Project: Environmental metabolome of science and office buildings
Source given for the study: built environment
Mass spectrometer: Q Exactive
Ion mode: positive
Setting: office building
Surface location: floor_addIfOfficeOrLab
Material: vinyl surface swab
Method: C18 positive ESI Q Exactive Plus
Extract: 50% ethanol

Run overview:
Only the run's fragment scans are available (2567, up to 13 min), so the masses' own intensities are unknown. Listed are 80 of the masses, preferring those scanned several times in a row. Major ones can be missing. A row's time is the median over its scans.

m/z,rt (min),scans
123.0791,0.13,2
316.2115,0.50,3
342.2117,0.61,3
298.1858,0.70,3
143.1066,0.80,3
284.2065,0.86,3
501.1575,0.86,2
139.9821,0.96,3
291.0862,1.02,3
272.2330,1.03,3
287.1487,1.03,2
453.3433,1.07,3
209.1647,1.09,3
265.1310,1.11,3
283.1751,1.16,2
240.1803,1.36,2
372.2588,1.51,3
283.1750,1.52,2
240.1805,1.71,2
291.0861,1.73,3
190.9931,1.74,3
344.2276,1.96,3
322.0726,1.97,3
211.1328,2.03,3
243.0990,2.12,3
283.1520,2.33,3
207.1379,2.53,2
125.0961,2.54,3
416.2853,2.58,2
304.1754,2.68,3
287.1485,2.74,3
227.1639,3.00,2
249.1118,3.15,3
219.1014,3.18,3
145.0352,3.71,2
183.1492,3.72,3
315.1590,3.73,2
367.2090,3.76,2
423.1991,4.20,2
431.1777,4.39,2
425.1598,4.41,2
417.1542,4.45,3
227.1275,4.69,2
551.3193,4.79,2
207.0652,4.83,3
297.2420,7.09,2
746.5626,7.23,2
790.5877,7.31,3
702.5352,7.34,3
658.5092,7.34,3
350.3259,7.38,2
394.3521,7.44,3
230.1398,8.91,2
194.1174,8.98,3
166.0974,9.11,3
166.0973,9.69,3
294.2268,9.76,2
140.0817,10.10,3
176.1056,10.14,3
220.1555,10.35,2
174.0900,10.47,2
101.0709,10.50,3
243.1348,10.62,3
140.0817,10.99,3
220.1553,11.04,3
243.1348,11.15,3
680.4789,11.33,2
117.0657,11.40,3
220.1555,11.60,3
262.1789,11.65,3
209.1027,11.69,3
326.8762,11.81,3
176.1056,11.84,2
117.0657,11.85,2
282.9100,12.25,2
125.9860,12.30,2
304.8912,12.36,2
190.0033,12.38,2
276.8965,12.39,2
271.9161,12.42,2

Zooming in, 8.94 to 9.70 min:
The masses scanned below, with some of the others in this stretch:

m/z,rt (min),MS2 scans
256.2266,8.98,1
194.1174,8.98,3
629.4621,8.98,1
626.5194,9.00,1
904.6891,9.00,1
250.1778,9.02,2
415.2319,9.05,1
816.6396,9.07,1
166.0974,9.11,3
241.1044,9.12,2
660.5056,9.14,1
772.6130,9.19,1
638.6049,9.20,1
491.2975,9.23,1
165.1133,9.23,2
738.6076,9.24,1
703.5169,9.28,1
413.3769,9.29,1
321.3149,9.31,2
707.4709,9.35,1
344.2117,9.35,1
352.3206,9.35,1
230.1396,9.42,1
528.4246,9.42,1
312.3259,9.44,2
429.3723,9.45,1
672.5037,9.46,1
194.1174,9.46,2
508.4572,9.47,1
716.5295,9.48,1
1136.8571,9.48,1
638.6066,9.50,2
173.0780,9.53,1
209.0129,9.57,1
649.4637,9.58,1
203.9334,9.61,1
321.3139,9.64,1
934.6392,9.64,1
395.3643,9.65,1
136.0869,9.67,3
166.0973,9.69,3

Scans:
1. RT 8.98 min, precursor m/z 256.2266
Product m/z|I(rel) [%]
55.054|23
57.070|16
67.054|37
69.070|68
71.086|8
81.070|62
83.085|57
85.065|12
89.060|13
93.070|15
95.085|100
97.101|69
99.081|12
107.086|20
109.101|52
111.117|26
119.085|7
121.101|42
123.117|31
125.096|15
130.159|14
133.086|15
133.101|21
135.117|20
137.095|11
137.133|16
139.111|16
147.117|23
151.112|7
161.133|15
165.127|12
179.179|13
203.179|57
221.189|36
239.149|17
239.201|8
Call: Ion formula C15H30NO2+; adduct and structure open.
Annotated peaks:
- 55.054: C4H7+
- 57.070: C4H9+
- 67.054: C5H7+
- 69.070: C5H9+
- 71.086: C5H11+
- 81.070: C6H9+
- 83.085: C6H11+
- 85.065: C5H9O+
- 93.070: C7H9+
- 95.085: C7H11+
- 97.101: C7H13+
- 99.081: C6H11O+
- 107.086: C8H11+
- 109.101: C8H13+
- 111.117: C8H15+
- 119.085: C9H11+
- 121.101: C9H13+
- 123.117: C9H15+
- 125.096: C8H13O+
- 133.101: C10H13+
- 135.117: C10H15+
- 137.095: C9H13O+
- 137.133: C10H17+
- 139.111: C9H15O+
- 161.133: C12H17+
- 179.179: C13H23+
- 203.179: C15H23+
- 221.189: C15H25O+
- 239.201: C15H27O2+

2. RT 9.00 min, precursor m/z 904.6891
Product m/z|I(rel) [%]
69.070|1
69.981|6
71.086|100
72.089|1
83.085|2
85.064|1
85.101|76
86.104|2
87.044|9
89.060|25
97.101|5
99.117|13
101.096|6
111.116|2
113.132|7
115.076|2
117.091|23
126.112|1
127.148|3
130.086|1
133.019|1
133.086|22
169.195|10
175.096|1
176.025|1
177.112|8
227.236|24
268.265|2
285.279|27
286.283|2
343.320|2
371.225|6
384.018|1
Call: Ion C46H98NO15+, likely [M+NH4]+ of C46H94O15; structure open. Class: Organooxygen compounds.
Ranked candidates for C46H94O15 [M+NH4]+:
- CCCCCCCCCCCCOCC(C)OCC(C)OCC(C)OCC(C)OCC(C)OCC(C)OCCOCCOCCOCCOCCOCCOCCOCCO (in silico) (0.10)
- CCCCCCCCCCCCCCOCC(C)OCC(C)OCC(C)OCC(C)OCCOCCOCCOCCOCCOCCOCCOCCOCCOCCO (in silico) (0.03)
- other (0.87)
Annotated peaks:
- 71.086: C5H11+
- 85.101: C6H13+
- 87.044: C4H7O2+
- 89.060: C4H9O2+
- 97.101: C7H13+
- 99.117: C7H15+
- 101.096: C6H13O+
- 113.132: C8H17+
- 117.091: C6H13O2+
- 133.086: C6H13O3+
- 169.195: C12H25+
- 177.112: C8H17O4+
- 227.236: C15H31O+
- 285.279: C18H37O2+

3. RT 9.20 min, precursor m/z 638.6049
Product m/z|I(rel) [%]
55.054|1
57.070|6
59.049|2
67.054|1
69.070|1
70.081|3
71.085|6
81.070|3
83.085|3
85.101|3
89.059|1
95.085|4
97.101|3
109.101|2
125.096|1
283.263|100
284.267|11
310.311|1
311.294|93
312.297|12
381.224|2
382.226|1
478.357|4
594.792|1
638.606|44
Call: Ion formula C40H80NO4+; adduct and structure open.
Annotated peaks:
- 57.070: C4H9+
- 71.085: C5H11+
- 95.085: C7H11+
- 283.263: C18H35O2+
- 311.294: C20H39O2+
- 638.606: C40H80NO4+ (precursor)

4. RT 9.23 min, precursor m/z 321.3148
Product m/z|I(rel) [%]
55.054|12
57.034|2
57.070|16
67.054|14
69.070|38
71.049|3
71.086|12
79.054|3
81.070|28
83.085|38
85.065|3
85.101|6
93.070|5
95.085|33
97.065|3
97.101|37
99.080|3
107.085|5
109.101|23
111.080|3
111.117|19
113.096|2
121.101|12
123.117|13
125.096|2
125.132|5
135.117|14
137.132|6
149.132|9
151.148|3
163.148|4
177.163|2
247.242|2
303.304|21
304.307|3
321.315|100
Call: Ion formula C22H41O+; adduct and structure open. Class: Fatty Acyls.
Annotated peaks:
- 55.054: C4H7+
- 57.034: C3H5O+
- 57.070: C4H9+
- 67.054: C5H7+
- 69.070: C5H9+
- 71.049: C4H7O+
- 71.086: C5H11+
- 79.054: C6H7+
- 81.070: C6H9+
- 83.085: C6H11+
- 85.065: C5H9O+
- 85.101: C6H13+
- 93.070: C7H9+
- 95.085: C7H11+
- 97.065: C6H9O+
- 97.101: C7H13+
- 99.080: C6H11O+
- 107.085: C8H11+
- 109.101: C8H13+
- 111.080: C7H11O+
- 111.117: C8H15+
- 113.096: C7H13O+
- 121.101: C9H13+
- 123.117: C9H15+
- 125.096: C8H13O+
- 125.132: C9H17+
- 135.117: C10H15+
- 137.132: C10H17+
- 149.132: C11H17+
- 151.148: C11H19+
- 163.148: C12H19+
- 177.163: C13H21+
- 247.242: C18H31+
- 303.304: C22H39+
- 321.315: C22H41O+ (precursor)

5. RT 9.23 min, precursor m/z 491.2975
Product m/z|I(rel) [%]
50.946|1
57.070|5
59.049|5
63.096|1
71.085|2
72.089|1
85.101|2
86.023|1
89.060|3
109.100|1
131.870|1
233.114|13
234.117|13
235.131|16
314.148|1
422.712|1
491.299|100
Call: Ion formula probably C26H44NaO7+.
Annotated peaks:
- 57.070: C4H9+
- 59.049: C3H7O+
- 71.085: C5H11+
- 85.101: C6H13+
- 109.100: C8H13+
- 233.114: C12H18NaO3+
- 235.131: C12H20NaO3+
- 491.299: C26H44NaO7+ (precursor)

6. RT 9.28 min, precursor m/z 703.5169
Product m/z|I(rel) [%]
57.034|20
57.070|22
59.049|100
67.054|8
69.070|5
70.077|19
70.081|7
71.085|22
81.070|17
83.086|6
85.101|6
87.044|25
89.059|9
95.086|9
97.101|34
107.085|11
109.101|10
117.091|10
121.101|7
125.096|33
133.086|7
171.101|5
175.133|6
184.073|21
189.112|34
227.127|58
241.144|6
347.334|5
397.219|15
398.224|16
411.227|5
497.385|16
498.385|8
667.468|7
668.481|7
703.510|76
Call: Fragments with one fitting formula: 171.101 C9H15O3+, 133.086 C6H13O3+, 125.096 C8H13O+, 121.101 C9H13+, 117.091 C6H13O2+, 109.101 C8H13+, 107.085 C8H11+, 97.101 C7H13+, 95.086 C7H11+, 89.059 C4H9O2+, 87.044 C4H7O2+, 85.101 C6H13+, 83.086 C6H11+, 81.070 C6H9+, 71.085 C5H11+, 67.054 C5H7+, 59.049 C3H7O+, 57.070 C4H9+, 57.034 C3H5O+.

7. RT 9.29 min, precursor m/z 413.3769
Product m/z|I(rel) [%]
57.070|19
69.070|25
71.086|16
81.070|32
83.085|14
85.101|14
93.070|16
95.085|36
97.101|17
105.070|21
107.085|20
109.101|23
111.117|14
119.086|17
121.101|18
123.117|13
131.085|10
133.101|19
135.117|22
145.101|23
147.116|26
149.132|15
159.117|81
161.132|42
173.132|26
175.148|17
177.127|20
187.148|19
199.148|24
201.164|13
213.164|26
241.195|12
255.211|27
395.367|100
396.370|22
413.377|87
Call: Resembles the [M+H-H2O]+ spectrum of 7alpha-Hydroxycholesterol (CC(C)CCCC(C)C1CCC2C3C(O)C=C4CC(O)CCC4(C)C3CCC12C, m/z 385.3465); the precursor differs by +C2H4. That gives C29H49O+.
Annotated peaks:
- 57.070: C4H9+
- 69.070: C5H9+
- 71.086: C5H11+
- 81.070: C6H9+
- 83.085: C6H11+
- 85.101: C6H13+
- 93.070: C7H9+
- 95.085: C7H11+
- 97.101: C7H13+
- 105.070: C8H9+
- 107.085: C8H11+
- 109.101: C8H13+
- 111.117: C8H15+
- 119.086: C9H11+
- 121.101: C9H13+
- 123.117: C9H15+
- 131.085: C10H11+
- 133.101: C10H13+
- 135.117: C10H15+
- 145.101: C11H13+
- 147.116: C11H15+
- 149.132: C11H17+
- 159.117: C12H15+
- 161.132: C12H17+
- 173.132: C13H17+
- 175.148: C13H19+
- 177.127: C12H17O+
- 187.148: C14H19+
- 199.148: C15H19+
- 201.164: C15H21+
- 213.164: C16H21+
- 241.195: C18H25+
- 255.211: C19H27+
- 395.367: C29H47+
- 413.377: C29H49O+ (precursor)

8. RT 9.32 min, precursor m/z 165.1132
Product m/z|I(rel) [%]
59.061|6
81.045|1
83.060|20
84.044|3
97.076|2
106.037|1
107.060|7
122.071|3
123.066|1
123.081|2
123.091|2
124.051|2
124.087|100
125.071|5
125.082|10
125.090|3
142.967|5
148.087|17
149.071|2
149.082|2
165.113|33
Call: Ion formula C8H13N4+; adduct and structure open.
Annotated peaks:
- 59.061: C2H7N2+
- 83.060: C4H7N2+
- 107.060: C6H7N2+
- 124.087: C6H10N3+
- 125.082: C5H9N4+
- 148.087: C8H10N3+
- 165.113: C8H13N4+ (precursor)

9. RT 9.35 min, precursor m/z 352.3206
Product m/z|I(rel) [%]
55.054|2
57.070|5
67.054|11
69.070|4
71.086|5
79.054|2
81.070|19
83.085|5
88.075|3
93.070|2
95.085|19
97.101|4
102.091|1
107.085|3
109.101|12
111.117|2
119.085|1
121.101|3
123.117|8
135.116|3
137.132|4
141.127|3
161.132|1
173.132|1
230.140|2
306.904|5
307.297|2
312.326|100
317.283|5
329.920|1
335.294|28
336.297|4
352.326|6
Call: Ion formula C22H42NO2+; adduct and structure open.
Annotated peaks:
- 57.070: C4H9+
- 67.054: C5H7+
- 71.086: C5H11+
- 81.070: C6H9+
- 83.085: C6H11+
- 95.085: C7H11+
- 97.101: C7H13+
- 109.101: C8H13+
- 123.117: C9H15+
- 137.132: C10H17+
- 317.283: C22H37O+
- 335.294: C22H39O2+

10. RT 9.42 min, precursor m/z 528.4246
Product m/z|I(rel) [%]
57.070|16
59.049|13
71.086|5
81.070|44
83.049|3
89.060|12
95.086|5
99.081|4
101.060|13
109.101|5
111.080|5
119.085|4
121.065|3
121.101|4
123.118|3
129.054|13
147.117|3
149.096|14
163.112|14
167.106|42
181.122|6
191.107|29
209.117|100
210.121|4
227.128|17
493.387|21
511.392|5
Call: Ion C30H58NO6+, likely [M+NH4]+ of C30H54O6; structure open.
Annotated peaks:
- 57.070: C4H9+
- 59.049: C3H7O+
- 71.086: C5H11+
- 81.070: C6H9+
- 95.086: C7H11+
- 99.081: C6H11O+
- 101.060: C5H9O2+
- 109.101: C8H13+
- 111.080: C7H11O+
- 119.085: C9H11+
- 129.054: C6H9O3+
- 149.096: C10H13O+
- 163.112: C11H15O+
- 167.106: C10H15O2+
- 181.122: C11H17O2+
- 191.107: C12H15O2+
- 209.117: C12H17O3+
- 227.128: C12H19O4+
- 493.387: C30H53O5+

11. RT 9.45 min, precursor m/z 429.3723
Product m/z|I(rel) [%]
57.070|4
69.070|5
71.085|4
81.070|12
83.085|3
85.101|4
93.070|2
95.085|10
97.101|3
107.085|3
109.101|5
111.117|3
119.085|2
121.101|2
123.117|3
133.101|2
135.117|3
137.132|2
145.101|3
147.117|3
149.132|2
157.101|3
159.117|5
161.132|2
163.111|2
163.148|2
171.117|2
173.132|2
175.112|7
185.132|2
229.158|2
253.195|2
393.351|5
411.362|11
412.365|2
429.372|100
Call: Level 3: related to the [M+H-H2O]+ ion of cholestan-6-oxo-3,5-diol (LMST01010126), CC(C)CCCC(C)C1CCC2C3CC(=O)C4(O)CC(O)CCC4(C)C3CCC12C, with +C2H4 (+28.0313 Da). Ion formula C29H49O2+. Treat the relationship as a lead only.
Annotated peaks:
- 57.070: C4H9+
- 69.070: C5H9+
- 71.085: C5H11+
- 81.070: C6H9+
- 83.085: C6H11+
- 85.101: C6H13+
- 93.070: C7H9+
- 95.085: C7H11+
- 97.101: C7H13+
- 107.085: C8H11+
- 109.101: C8H13+
- 111.117: C8H15+
- 119.085: C9H11+
- 121.101: C9H13+
- 123.117: C9H15+
- 133.101: C10H13+
- 135.117: C10H15+
- 137.132: C10H17+
- 145.101: C11H13+
- 147.117: C11H15+
- 149.132: C11H17+
- 157.101: C12H13+
- 159.117: C12H15+
- 161.132: C12H17+
- 163.111: C11H15O+
- 163.148: C12H19+
- 171.117: C13H15+
- 173.132: C13H17+
- 175.112: C12H15O+
- 185.132: C14H17+
- 393.351: C29H45+
- 411.362: C29H47O+
- 429.372: C29H49O2+ (precursor)

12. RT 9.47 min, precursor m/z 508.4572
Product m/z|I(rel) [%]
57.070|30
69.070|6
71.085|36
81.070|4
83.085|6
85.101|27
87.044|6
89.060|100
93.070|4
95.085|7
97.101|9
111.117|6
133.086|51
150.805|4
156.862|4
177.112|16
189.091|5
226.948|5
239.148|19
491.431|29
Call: Ion C28H62NO6+, likely [M+NH4]+ of C28H58O6; structure open. Class: Organooxygen compounds.
Ranked candidates for C28H58O6 [M+NH4]+:
- 2-[2-[2-[2-(2-octadecoxyethoxy)ethoxy]ethoxy]ethoxy]ethanol, CCCCCCCCCCCCCCCCCCOCCOCCOCCOCCOCCO (0.49)
- other (0.51)
Annotated peaks:
- 57.070: C4H9+
- 69.070: C5H9+
- 71.085: C5H11+
- 81.070: C6H9+
- 83.085: C6H11+
- 85.101: C6H13+
- 87.044: C4H7O2+
- 93.070: C7H9+
- 95.085: C7H11+
- 97.101: C7H13+
- 111.117: C8H15+
- 239.148: C10H23O6+
- 491.431: C28H59O6+

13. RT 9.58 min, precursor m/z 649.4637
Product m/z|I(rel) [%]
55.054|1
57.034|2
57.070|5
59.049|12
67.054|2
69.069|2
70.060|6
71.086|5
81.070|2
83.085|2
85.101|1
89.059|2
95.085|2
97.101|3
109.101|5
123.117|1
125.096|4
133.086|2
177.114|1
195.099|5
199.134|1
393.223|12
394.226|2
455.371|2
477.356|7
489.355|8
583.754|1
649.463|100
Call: Ion C36H66NaO8+, likely [M+Na]+ of C36H66O8; structure open.
Annotated peaks:
- 55.054: C4H7+
- 57.034: C3H5O+
- 57.070: C4H9+
- 59.049: C3H7O+
- 67.054: C5H7+
- 69.069: C5H9+
- 71.086: C5H11+
- 81.070: C6H9+
- 83.085: C6H11+
- 85.101: C6H13+
- 95.085: C7H11+
- 97.101: C7H13+
- 109.101: C8H13+
- 123.117: C9H15+
- 125.096: C8H13O+
- 195.099: C9H16NaO3+
- 393.223: C20H34NaO6+
- 455.371: C25H52NaO5+
- 489.355: C28H50NaO5+
- 649.463: C36H66NaO8+ (precursor)

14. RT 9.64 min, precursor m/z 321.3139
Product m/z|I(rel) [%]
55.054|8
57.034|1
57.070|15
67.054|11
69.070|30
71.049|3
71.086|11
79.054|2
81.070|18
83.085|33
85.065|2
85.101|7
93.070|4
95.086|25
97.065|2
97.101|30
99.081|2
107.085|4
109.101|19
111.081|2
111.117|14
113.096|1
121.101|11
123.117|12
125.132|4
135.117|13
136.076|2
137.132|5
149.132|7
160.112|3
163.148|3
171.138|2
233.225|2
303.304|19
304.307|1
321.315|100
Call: Ion formula C22H41O+; adduct and structure open. Class: Fatty Acyls.
Annotated peaks:
- 55.054: C4H7+
- 57.034: C3H5O+
- 57.070: C4H9+
- 67.054: C5H7+
- 69.070: C5H9+
- 71.049: C4H7O+
- 71.086: C5H11+
- 79.054: C6H7+
- 81.070: C6H9+
- 83.085: C6H11+
- 85.065: C5H9O+
- 85.101: C6H13+
- 93.070: C7H9+
- 95.086: C7H11+
- 97.065: C6H9O+
- 97.101: C7H13+
- 99.081: C6H11O+
- 107.085: C8H11+
- 109.101: C8H13+
- 111.081: C7H11O+
- 111.117: C8H15+
- 121.101: C9H13+
- 123.117: C9H15+
- 125.132: C9H17+
- 135.117: C10H15+
- 137.132: C10H17+
- 149.132: C11H17+
- 163.148: C12H19+
- 233.225: C17H29+
- 303.304: C22H39+
- 321.315: C22H41O+ (precursor)

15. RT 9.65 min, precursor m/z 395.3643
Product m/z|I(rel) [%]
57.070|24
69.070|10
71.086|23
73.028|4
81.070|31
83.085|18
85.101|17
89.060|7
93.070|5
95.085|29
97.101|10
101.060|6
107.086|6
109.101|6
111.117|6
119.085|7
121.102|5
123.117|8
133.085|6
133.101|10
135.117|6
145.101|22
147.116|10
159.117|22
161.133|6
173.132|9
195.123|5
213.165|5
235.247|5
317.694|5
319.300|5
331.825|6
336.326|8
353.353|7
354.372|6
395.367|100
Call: Mass differences fit C2H2O to 353.353. Fragments with one fitting formula: 173.132 C13H17+, 161.133 C12H17+, 159.117 C12H15+, 147.116 C11H15+, 145.101 C11H13+, 135.117 C10H15+, 133.101 C10H13+, 133.085 C6H13O3+, 123.117 C9H15+, 121.102 C9H13+, 119.085 C9H11+, 111.117 C8H15+, 109.101 C8H13+, 107.086 C8H11+, 101.060 C5H9O2+, 97.101 C7H13+, 95.085 C7H11+, 93.070 C7H9+, 89.060 C4H9O2+, 85.101 C6H13+, 83.085 C6H11+, 81.070 C6H9+, 73.028 C3H5O2+, 71.086 C5H11+, 69.070 C5H9+, 57.070 C4H9+. Commonly read as 133.085 (polyethylene glycol unit), 89.060 (polyethylene glycol unit), though other structures fit.

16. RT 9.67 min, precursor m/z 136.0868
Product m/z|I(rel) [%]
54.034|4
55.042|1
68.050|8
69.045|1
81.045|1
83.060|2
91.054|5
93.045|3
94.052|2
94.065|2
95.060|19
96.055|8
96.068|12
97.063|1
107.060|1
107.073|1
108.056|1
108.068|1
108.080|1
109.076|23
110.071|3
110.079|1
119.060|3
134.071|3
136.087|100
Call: Ion formula C7H10N3+; adduct and structure open.
Annotated peaks:
- 54.034: C3H4N+
- 68.050: C4H6N+
- 83.060: C4H7N2+
- 93.045: C5H5N2+
- 94.065: C6H8N+
- 95.060: C5H7N2+
- 96.055: C4H6N3+
- 108.056: C5H6N3+
- 109.076: C6H9N2+
- 110.071: C5H8N3+
- 119.060: C7H7N2+
- 136.087: C7H10N3+ (precursor)

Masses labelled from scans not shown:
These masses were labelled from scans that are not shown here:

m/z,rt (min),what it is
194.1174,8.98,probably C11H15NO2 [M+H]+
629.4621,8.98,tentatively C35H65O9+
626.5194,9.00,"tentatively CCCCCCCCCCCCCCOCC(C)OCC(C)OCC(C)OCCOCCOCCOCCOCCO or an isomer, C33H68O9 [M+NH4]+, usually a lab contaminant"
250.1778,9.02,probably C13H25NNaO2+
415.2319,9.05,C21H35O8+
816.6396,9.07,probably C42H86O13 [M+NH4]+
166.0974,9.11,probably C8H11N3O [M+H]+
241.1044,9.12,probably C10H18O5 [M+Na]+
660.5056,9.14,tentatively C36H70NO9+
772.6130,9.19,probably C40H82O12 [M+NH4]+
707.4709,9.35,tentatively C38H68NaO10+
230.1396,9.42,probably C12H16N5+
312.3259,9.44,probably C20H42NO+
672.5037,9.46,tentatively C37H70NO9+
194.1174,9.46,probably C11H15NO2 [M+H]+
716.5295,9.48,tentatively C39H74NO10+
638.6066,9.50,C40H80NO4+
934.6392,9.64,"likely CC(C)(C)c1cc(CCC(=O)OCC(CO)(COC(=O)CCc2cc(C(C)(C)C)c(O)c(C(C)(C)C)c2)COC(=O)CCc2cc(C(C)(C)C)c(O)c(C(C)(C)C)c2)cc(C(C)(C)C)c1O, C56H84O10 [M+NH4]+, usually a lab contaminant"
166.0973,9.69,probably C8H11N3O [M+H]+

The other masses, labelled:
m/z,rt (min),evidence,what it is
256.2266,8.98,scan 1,C15H30NO2+
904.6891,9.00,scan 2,probably C46H94O15 [M+NH4]+
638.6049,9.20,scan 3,C40H80NO4+
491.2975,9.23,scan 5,tentatively C26H44NaO7+
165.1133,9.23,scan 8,C8H13N4+
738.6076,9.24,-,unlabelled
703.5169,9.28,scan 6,unlabelled
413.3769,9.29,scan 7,C29H49O+
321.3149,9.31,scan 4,C22H41O+
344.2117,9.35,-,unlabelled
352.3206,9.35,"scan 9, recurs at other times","C22H42NO2+ (perhaps background, or a peak's tail)"
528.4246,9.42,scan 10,probably C30H54O6 [M+NH4]+
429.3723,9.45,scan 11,C29H49O2+
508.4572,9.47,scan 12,probably C28H58O6 [M+NH4]+
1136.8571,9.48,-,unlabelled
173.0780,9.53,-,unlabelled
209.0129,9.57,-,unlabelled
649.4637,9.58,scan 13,probably C36H66O8 [M+Na]+
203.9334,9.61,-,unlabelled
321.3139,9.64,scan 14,C22H41O+
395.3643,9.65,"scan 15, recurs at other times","unlabelled (perhaps background, or a peak's tail)"
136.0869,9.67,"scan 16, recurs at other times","C7H10N3+ (perhaps background, or a peak's tail)"